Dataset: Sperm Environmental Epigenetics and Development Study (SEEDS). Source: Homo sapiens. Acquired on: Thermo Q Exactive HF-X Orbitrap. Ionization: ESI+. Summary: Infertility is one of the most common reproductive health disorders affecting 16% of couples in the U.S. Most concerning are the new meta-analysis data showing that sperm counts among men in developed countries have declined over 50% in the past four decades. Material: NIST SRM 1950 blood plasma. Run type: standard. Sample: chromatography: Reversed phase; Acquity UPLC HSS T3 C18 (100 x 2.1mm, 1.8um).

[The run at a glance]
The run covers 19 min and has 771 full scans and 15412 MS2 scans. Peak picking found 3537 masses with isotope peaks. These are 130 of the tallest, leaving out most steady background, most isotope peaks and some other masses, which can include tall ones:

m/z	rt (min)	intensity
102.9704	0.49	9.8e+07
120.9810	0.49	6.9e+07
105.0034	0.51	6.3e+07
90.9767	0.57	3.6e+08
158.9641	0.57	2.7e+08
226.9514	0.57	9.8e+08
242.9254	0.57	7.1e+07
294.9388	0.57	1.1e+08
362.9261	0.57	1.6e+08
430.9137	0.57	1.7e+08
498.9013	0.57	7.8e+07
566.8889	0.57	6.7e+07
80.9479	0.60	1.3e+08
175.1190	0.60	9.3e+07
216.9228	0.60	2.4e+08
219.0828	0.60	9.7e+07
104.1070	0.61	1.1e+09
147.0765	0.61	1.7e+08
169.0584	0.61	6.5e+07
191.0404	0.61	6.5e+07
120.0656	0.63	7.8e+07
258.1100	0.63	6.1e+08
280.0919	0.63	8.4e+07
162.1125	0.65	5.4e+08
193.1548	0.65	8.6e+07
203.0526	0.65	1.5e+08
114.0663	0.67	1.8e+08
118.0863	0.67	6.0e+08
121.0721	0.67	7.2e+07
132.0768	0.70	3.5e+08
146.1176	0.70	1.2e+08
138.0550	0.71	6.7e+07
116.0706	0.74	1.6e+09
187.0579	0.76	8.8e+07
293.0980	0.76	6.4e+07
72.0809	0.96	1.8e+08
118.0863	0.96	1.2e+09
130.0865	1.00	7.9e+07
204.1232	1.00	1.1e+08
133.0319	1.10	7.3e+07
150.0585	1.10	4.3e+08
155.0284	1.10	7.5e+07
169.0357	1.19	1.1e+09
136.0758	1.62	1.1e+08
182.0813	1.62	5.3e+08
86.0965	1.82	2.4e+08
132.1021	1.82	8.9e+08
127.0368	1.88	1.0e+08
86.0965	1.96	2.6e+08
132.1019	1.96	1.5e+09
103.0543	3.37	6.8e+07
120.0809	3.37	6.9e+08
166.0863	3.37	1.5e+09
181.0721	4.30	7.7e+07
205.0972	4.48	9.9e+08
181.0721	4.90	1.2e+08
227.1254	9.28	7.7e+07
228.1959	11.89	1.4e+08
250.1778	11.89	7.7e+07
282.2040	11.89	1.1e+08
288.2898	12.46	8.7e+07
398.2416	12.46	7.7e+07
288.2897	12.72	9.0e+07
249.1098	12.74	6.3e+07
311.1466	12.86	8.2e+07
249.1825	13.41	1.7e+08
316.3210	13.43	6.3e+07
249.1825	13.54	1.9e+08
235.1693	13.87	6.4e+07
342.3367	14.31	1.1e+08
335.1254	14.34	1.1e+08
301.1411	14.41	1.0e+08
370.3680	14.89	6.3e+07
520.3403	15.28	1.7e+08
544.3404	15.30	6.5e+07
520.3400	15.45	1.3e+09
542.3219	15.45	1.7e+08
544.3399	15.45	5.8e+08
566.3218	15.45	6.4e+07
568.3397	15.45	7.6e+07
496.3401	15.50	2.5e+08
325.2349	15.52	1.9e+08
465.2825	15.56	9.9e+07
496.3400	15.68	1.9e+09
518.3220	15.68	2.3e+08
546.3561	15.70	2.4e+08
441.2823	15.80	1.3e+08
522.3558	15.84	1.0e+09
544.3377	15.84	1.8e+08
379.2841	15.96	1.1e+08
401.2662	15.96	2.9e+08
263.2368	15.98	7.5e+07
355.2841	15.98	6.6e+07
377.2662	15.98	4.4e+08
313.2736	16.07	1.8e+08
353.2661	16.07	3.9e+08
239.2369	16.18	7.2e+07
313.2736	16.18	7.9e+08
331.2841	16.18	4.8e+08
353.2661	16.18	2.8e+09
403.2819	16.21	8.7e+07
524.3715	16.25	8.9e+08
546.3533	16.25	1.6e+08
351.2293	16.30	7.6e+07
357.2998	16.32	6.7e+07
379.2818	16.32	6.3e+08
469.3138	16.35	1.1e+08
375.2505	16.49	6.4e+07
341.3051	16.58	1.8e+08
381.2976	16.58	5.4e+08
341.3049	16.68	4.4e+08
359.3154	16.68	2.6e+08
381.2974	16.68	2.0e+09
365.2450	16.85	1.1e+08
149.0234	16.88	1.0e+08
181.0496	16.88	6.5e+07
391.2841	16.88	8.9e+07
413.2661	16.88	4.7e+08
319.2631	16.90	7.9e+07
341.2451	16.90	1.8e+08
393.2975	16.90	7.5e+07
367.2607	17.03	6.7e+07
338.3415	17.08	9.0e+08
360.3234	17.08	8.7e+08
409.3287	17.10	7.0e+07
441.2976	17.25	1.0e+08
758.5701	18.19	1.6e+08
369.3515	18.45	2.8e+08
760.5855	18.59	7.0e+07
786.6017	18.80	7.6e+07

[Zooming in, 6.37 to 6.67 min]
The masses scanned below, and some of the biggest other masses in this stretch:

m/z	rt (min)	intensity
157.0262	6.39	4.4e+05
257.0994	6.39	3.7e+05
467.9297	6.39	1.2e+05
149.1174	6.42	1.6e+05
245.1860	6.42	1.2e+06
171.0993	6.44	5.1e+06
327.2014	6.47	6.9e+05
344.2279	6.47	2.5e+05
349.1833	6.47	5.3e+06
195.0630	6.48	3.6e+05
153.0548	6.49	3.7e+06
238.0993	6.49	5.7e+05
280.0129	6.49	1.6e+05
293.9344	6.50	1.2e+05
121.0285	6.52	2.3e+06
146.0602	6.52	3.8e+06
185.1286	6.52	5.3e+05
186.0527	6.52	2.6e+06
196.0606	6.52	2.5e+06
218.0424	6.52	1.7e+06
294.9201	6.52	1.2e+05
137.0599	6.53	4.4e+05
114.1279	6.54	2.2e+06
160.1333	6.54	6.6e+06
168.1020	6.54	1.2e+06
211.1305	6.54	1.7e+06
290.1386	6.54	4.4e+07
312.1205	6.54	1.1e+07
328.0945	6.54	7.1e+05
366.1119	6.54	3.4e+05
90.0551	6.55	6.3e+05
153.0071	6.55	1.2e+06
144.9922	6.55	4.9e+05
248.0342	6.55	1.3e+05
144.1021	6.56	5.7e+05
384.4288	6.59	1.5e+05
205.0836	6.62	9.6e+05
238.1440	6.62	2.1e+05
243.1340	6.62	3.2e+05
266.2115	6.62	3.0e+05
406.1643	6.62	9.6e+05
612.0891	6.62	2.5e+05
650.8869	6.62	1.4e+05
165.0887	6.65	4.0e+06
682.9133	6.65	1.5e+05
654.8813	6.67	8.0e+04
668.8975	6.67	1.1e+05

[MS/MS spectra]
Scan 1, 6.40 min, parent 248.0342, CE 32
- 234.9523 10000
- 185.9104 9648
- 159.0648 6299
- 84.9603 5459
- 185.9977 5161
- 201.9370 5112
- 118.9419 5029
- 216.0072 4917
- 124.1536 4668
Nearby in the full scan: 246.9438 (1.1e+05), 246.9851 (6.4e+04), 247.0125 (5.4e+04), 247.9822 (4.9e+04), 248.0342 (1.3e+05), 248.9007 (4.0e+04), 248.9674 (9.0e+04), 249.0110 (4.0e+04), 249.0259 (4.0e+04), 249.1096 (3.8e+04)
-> Likely inorganic or metal-containing ion. A better scan would help confirm this. Confidence 0.78.

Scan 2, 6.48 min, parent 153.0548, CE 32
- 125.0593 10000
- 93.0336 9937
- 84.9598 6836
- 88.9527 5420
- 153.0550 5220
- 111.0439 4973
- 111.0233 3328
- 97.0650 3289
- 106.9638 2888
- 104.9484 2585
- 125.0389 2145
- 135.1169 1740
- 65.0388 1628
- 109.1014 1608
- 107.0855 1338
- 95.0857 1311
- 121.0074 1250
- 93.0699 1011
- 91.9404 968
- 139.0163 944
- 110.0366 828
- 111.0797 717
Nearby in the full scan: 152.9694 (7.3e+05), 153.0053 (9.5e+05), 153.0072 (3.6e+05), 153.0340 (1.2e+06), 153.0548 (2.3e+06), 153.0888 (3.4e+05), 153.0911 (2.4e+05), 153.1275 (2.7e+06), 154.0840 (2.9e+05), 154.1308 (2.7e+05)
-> Composition C8H9O3+; not identified further. Confidence 1.00.
Ranked candidates for C8H8O3 [M+H]+:
  Vanillin, COc1cc(C=O)ccc1O: 0.07
  5-methoxy-3-methylcyclohexa-3,5-diene-1,2-dione, COC1=CC(=O)C(=O)C(C)=C1: 0.04
  (5-methylidene-4-oxocyclopent-2-en-1-yl) acetate, C=C1C(=O)C=CC1OC(C)=O: 0.03
  not listed: 0.86
Assigned peaks:
  65.0388: C5H5+ (loss of C3H4O3)
  93.0336: C6H5O+ (loss of C2H4O2)
  97.0650: C6H9O+ (loss of C2O2)
  111.0439: C6H7O2+ (loss of C2H2O)
  125.0593: C7H9O2+ (loss of CO)
  153.0550: precursor

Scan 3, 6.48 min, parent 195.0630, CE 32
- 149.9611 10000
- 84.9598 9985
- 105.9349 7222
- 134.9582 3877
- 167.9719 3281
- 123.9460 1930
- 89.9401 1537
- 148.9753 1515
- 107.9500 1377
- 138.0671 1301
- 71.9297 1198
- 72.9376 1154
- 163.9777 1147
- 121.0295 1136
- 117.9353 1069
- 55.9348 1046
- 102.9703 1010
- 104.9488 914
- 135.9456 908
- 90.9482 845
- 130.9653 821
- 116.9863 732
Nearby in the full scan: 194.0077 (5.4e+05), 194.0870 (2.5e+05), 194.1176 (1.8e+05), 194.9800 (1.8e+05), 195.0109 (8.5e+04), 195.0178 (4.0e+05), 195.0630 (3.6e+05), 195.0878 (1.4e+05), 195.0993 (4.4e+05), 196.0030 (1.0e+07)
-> Likely inorganic or metal-containing ion. Confidence 0.80. The spectrum may be mixed.

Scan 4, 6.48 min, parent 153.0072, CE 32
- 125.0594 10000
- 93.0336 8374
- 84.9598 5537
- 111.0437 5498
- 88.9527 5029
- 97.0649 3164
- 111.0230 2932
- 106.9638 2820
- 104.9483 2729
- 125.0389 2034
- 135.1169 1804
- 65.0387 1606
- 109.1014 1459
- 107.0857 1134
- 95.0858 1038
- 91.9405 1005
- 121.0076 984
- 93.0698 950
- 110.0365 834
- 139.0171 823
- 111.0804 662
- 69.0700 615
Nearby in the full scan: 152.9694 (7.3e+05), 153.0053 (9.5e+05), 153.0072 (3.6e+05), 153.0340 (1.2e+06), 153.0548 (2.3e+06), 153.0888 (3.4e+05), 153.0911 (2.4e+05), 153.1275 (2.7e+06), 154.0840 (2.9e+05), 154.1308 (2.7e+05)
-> No formula scored well. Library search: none. The spectrum may be mixed.

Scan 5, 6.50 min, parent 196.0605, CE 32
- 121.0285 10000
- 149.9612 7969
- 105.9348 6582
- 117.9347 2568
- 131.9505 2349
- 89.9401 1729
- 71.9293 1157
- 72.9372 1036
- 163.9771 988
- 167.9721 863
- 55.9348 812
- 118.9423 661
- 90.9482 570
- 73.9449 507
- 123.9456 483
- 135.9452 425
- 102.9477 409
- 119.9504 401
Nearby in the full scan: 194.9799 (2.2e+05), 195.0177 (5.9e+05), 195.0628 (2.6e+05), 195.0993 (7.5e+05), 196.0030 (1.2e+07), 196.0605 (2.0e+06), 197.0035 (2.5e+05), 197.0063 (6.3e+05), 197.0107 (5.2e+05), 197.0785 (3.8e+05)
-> Composition C9H10NO4+; not identified further. Some main peaks are unassigned, so the spectrum may be mixed. The spectrum may be mixed.

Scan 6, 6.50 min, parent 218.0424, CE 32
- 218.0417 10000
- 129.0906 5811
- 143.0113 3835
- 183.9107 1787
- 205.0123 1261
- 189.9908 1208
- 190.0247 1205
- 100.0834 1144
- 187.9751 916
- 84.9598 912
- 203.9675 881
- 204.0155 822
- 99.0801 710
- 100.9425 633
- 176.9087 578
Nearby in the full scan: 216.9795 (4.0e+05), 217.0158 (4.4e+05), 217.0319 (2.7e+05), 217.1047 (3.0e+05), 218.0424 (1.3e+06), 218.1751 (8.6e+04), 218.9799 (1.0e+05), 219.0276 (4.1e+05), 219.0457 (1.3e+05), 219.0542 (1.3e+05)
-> Composition C9H9NNaO4+; not identified further. Another ion of the same compound would help confirm this.

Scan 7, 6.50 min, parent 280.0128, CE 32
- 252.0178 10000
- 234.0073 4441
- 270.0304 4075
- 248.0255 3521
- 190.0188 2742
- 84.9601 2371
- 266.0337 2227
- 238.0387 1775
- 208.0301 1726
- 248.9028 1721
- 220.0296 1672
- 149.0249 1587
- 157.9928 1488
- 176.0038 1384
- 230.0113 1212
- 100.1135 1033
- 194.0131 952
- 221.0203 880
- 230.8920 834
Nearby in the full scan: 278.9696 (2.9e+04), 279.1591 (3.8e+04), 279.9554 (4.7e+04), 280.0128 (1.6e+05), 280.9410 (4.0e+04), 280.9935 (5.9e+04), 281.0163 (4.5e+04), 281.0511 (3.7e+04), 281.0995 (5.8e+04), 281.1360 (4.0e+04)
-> Precursor loses CO to 252.0178, CH2O2 to 234.0073. No formula scored well. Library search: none.

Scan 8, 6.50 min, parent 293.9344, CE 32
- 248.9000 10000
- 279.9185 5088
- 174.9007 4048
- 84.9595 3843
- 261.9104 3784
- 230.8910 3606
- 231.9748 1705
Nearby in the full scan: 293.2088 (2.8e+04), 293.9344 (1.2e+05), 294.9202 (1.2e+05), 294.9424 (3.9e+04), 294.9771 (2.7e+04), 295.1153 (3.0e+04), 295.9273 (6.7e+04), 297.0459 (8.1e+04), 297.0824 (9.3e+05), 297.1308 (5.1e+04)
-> Likely inorganic or metal-containing ion. Confidence 0.80.

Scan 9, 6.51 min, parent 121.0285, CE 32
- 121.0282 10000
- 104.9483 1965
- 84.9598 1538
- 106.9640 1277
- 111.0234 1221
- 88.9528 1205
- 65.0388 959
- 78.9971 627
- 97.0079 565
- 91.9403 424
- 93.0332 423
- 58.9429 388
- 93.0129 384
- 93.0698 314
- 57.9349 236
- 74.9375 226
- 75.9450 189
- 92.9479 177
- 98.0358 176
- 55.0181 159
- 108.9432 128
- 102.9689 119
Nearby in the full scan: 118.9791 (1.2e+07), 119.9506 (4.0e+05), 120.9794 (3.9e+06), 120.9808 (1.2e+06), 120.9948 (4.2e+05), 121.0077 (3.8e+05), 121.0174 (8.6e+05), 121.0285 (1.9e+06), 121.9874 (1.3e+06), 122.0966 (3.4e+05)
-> Composition C7H5O2+; not identified further. Possibly formed in the source. The spectrum may be mixed.

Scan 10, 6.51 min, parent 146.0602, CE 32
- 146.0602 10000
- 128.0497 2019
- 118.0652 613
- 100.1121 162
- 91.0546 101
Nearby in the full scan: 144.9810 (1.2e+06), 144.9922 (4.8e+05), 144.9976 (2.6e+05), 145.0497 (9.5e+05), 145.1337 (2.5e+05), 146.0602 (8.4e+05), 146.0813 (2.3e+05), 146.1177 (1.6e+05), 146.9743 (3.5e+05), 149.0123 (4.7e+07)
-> Composition C9H8NO+; not identified further. Confidence 1.00.
Assigned peaks:
  91.0546: C7H7+ (loss of C2HNO)
  118.0652: C8H8N+ (loss of CO)
  128.0497: C9H6N+ (loss of H2O)
  146.0602: precursor

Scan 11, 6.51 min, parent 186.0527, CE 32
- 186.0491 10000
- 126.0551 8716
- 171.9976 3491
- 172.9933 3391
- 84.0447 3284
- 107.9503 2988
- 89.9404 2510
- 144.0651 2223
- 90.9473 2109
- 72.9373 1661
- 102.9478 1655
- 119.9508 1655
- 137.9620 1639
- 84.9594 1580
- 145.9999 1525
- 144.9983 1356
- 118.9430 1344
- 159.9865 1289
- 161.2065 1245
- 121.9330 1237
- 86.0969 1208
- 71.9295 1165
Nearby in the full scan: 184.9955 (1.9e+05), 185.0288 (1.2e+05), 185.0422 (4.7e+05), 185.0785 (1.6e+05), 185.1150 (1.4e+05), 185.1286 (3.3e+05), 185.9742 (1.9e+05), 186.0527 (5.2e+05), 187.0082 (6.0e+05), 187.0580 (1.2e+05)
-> By mass alone: 84.0447 C4H6NO+. No formula scored well. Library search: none.

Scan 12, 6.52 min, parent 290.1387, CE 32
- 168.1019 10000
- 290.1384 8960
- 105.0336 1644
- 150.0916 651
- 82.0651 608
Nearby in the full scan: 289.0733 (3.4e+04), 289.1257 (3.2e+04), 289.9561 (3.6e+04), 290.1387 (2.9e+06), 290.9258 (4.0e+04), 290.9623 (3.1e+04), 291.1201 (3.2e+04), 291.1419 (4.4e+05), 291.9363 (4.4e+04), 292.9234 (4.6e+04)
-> [M+H]+, C16H19NO4, CN1C2CCC1C(C(=O)O)C(OC(=O)c1ccccc1)C2, Benzoylecgonine [level 2]. Compound class: Benzenoids > Benzene and substituted derivatives.
Assigned peaks:
  82.0651: C5H8N+
  105.0336: C7H5O+ benzoyl
  150.0916: C9H12NO+
  168.1019: C9H14NO2+ (piece *C1CC2CCC(C1C(=O)O)N2C)
  290.1384: precursor

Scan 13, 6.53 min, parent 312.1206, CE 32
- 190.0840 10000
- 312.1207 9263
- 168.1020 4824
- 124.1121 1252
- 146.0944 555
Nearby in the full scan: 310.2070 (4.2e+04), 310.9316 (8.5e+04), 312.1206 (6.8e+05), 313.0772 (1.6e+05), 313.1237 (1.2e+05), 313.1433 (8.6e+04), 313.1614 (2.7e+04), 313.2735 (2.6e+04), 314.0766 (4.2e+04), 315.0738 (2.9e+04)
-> Comes out with scan 12, and together they fit one molecule, C16H19NO4, as [M+H]+ there and [M+Na]+ here. [M+Na]+ of C16H19NO4: Benzoylecgonine, CN1C2CCC1C(C(=O)O)C(OC(=O)c1ccccc1)C2. Confidence 0.93. Likely class: Benzene and substituted derivatives.
Ranked candidates for C16H19NO4 [M+Na]+:
  Benzoylecgonine, CN1C2CCC1C(C(=O)O)C(OC(=O)c1ccccc1)C2: 0.93
  not listed: 0.07
Assigned peaks:
  124.1121: C8H14N+
  146.0944: C8H13NNa+
  168.1020: C9H14NO2+ (piece *C1CC2CCC(C1C(=O)O)N2C)
  190.0840: C9H13NNaO2+
  312.1207: precursor

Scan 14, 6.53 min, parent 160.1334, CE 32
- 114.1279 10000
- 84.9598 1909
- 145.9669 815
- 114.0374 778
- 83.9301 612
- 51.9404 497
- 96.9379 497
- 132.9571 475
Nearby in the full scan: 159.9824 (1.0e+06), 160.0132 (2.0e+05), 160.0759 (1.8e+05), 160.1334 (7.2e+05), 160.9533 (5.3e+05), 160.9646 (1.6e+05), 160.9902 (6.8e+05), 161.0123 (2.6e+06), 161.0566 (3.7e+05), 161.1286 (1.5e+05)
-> Composition C8H18NO2+; not identified further. Confidence 1.00. Likely class: Carboxylic acids and derivatives.
Assigned peaks:
  114.1279: C7H16N+ (loss of CH2O2)

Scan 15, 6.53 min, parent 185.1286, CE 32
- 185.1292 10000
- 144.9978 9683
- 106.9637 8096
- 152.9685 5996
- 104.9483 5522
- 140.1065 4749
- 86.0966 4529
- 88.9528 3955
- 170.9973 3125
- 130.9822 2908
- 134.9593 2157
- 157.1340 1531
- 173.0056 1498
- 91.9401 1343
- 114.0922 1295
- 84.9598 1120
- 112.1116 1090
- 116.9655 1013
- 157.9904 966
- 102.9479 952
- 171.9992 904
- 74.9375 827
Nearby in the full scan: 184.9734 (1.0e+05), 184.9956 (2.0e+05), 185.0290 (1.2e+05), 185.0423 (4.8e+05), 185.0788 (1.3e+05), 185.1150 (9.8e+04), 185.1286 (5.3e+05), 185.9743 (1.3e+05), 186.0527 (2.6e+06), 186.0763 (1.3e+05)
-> Tentative composition C9H17N2O2+. Another ion of the same compound would help confirm this. Some main peaks are unassigned, so the spectrum may be mixed. The spectrum may be mixed.

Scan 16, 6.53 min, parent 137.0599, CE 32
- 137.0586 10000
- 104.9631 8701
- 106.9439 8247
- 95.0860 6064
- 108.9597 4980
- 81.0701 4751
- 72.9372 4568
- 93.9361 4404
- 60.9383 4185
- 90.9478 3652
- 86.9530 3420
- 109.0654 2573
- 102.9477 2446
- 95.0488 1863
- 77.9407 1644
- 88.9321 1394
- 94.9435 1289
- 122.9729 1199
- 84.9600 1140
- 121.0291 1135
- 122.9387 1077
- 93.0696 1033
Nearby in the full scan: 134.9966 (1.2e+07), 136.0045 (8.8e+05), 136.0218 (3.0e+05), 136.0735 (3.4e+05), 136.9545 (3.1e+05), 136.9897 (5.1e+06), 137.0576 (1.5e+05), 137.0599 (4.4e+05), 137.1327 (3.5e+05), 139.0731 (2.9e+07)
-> Tentative composition C8H9O2+. This spectrum alone may not be enough to confirm it. Some main peaks are unassigned, so the spectrum may be mixed. The spectrum may be mixed.

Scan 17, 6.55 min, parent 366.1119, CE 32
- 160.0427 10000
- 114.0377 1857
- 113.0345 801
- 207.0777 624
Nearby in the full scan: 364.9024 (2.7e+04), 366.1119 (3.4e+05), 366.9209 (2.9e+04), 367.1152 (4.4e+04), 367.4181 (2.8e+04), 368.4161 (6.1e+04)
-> C16H20N3O5S+; most likely C16H19N3O5S as [M+H]+. No structure assigned. Confidence 0.99. Likely class: Peptidomimetics.
Ranked candidates for C16H19N3O5S [M+H]+:
  amoxicillin diketopiperazine, CC1(C)SC(C2NC(=O)C(c3ccc(O)cc3)NC2=O)NC1C(=O)O: 0.18
  not listed: 0.82
Assigned peaks:
  113.0345: C4H5N2O2+
  114.0377: C5H8NS+
  160.0427: C6H10NO2S+

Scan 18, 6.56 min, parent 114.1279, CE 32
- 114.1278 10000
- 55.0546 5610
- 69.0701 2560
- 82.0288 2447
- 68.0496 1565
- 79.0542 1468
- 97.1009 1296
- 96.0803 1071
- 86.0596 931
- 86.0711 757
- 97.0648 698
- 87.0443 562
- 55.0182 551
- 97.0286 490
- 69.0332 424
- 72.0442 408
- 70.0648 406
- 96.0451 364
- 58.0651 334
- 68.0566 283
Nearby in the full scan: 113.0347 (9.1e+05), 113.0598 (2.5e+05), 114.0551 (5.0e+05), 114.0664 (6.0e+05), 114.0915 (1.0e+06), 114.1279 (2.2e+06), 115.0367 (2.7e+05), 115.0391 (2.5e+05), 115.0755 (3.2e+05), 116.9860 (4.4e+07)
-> Composition C7H16N+; not identified further.

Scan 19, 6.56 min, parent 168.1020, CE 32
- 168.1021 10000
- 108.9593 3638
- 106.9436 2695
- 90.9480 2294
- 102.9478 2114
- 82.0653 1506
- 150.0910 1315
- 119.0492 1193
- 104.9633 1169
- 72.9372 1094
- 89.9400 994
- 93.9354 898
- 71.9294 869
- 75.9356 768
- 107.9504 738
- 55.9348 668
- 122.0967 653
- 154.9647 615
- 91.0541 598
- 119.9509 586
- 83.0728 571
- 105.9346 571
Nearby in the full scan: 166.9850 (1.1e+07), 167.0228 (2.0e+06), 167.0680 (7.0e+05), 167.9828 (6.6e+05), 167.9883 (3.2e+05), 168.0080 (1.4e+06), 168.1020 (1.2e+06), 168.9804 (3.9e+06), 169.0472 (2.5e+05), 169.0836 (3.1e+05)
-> Appears at about the same time as scan 12, which has this ion among its fragments, so it may be a piece formed before the scan. Without that clue: C9H14NO2+; most likely C9H13NO2 as [M+H]+. No structure assigned. The spectrum may be mixed.

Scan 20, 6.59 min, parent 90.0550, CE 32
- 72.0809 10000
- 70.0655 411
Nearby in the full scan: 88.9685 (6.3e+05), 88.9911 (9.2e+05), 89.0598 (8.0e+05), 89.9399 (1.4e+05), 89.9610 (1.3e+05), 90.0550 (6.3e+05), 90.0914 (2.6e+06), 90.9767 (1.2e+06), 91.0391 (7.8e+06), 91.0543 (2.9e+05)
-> Tentative composition C3H8NO2+. Some main peaks are unassigned, so the spectrum may be mixed. The spectrum may be mixed.

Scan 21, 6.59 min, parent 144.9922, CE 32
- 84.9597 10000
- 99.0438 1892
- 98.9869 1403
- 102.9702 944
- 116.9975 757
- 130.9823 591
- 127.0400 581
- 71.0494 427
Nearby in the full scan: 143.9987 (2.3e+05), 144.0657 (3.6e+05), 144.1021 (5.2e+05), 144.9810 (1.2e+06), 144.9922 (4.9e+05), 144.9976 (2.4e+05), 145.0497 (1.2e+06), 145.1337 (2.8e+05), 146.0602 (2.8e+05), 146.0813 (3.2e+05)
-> Likely inorganic or metal-containing ion. A better scan would help confirm this. Confidence 0.78. The spectrum may be mixed.

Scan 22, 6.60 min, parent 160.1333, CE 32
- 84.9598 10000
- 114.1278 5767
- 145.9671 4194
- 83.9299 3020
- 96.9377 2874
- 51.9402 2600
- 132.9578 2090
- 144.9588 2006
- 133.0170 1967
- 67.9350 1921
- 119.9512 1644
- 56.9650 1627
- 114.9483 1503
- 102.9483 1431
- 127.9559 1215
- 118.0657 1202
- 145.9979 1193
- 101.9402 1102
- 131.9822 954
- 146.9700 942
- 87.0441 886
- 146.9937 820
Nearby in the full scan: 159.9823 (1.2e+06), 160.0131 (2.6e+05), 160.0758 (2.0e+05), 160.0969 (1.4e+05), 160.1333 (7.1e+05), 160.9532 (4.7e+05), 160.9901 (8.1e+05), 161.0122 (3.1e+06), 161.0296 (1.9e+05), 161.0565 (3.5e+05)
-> Tentative composition C8H18NO2+. Some main peaks are unassigned, so the spectrum may be mixed. The spectrum may be mixed.

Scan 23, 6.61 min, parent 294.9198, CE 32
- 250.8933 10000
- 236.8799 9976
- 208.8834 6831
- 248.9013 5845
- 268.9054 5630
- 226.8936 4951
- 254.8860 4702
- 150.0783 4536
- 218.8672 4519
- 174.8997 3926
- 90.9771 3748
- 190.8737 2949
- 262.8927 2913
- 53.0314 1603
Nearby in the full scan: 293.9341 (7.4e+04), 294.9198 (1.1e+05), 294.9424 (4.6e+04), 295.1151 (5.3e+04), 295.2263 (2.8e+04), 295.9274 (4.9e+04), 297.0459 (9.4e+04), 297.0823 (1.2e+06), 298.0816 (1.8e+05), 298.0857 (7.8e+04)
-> Likely inorganic or metal-containing ion. Confidence 0.80. The spectrum may be mixed.

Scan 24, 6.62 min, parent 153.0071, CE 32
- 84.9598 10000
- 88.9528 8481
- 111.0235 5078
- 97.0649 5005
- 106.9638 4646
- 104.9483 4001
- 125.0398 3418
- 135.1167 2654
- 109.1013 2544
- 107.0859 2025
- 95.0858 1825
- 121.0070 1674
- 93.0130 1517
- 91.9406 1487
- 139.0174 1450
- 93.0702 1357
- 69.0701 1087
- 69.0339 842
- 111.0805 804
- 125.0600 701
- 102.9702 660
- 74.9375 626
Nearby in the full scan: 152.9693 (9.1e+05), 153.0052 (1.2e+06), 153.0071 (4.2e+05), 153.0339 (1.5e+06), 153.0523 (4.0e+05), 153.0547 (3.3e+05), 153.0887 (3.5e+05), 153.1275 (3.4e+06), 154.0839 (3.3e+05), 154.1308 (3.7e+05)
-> No formula scored well. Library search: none. The spectrum may be mixed.

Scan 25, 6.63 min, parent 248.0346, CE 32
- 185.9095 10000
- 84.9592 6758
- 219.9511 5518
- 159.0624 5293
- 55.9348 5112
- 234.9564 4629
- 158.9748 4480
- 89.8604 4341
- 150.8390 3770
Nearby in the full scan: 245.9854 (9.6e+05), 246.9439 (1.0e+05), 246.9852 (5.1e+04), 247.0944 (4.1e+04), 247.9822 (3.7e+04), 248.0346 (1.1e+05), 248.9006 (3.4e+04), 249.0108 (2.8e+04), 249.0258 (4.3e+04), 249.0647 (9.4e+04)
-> Likely inorganic or metal-containing ion. Confidence 0.65.

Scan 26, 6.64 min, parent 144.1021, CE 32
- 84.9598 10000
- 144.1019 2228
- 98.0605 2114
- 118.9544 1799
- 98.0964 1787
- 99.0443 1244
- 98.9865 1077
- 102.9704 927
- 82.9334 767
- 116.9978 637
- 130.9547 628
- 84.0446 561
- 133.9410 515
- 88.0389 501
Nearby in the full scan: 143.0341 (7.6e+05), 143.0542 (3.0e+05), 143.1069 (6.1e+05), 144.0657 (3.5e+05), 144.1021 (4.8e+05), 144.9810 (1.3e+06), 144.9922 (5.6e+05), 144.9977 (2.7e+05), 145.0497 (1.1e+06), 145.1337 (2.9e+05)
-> Composition C7H14NO2+; not identified further. Some main peaks are unassigned, so the spectrum may be mixed. The spectrum may be mixed.

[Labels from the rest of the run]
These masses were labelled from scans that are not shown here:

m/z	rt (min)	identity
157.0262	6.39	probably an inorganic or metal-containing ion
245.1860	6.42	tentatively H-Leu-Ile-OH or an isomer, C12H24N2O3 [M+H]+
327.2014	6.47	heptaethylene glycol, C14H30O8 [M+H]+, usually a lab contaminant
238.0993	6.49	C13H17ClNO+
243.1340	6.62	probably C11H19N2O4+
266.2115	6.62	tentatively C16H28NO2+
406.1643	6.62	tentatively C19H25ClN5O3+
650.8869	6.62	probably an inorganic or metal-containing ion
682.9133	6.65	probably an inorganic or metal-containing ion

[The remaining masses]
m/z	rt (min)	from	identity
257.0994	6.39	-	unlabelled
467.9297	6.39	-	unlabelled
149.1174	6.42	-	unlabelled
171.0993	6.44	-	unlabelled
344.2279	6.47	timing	probably [M+NH4]+ of the molecule that gives 327.2014 (heptaethylene glycol), usually a lab contaminant
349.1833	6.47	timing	probably [M+Na]+ of the molecule that gives 327.2014 (heptaethylene glycol), usually a lab contaminant
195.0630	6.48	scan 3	probably an inorganic or metal-containing ion
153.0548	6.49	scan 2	C8H9O3+
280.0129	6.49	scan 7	unlabelled
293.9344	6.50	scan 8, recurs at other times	probably an inorganic or metal-containing ion (perhaps background, or a peak's tail)
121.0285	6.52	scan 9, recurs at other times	probably C7H5O2+ (the spectrum may be mixed) (perhaps background, or a peak's tail)
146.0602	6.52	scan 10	C9H8NO+
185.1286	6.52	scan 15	tentatively C9H17N2O2+ (the spectrum may be mixed)
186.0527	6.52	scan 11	unlabelled
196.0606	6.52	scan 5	probably C9H10NO4+ (the spectrum may be mixed)
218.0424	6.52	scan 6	probably C9H9NNaO4+
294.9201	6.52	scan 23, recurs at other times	probably an inorganic or metal-containing ion (perhaps background, or a peak's tail)
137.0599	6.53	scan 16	tentatively C8H9O2+ (the spectrum may be mixed)
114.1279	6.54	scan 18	probably C7H16N+
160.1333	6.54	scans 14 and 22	C8H18NO2+
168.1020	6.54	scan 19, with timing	C9H14NO2+, probably an in-source fragment of the molecule that gives 290.1386 (putatively Benzoylecgonine)
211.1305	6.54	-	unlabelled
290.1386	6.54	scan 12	putatively Benzoylecgonine, C16H19NO4 [M+H]+
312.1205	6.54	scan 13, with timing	probably [M+Na]+ of the molecule that gives 290.1386 (putatively Benzoylecgonine)
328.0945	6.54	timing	probably [M+K]+ of the molecule that gives 290.1386 (putatively Benzoylecgonine)
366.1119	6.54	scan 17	probably C16H19N3O5S [M+H]+
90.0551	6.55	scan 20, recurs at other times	tentatively C3H8NO2+ (the spectrum may be mixed) (perhaps background, or a peak's tail)
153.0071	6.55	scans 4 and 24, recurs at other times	unlabelled (perhaps background, or a peak's tail)
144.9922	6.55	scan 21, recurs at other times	probably an inorganic or metal-containing ion (perhaps background, or a peak's tail)
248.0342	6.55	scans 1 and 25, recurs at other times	probably an inorganic or metal-containing ion (perhaps background, or a peak's tail)
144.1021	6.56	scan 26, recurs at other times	probably C7H14NO2+ (the spectrum may be mixed) (perhaps background, or a peak's tail)
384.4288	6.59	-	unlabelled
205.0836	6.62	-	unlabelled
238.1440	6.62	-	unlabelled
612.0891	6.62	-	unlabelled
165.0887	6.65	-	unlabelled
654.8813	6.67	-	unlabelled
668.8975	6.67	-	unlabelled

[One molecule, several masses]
- At 6.47 min, 3 masses probably come from one molecule, heptaethylene glycol (C14H30O8), usually a lab contaminant: 327.2014 [M+H]+, 349.1833 [M+Na]+ and 344.2279 [M+NH4]+.
- At 6.54 min, 4 masses probably come from one molecule, putatively Benzoylecgonine (C16H19NO4): 290.1386 [M+H]+, 312.1205 [M+Na]+, 328.0945 [M+K]+ and 168.1020 fragment.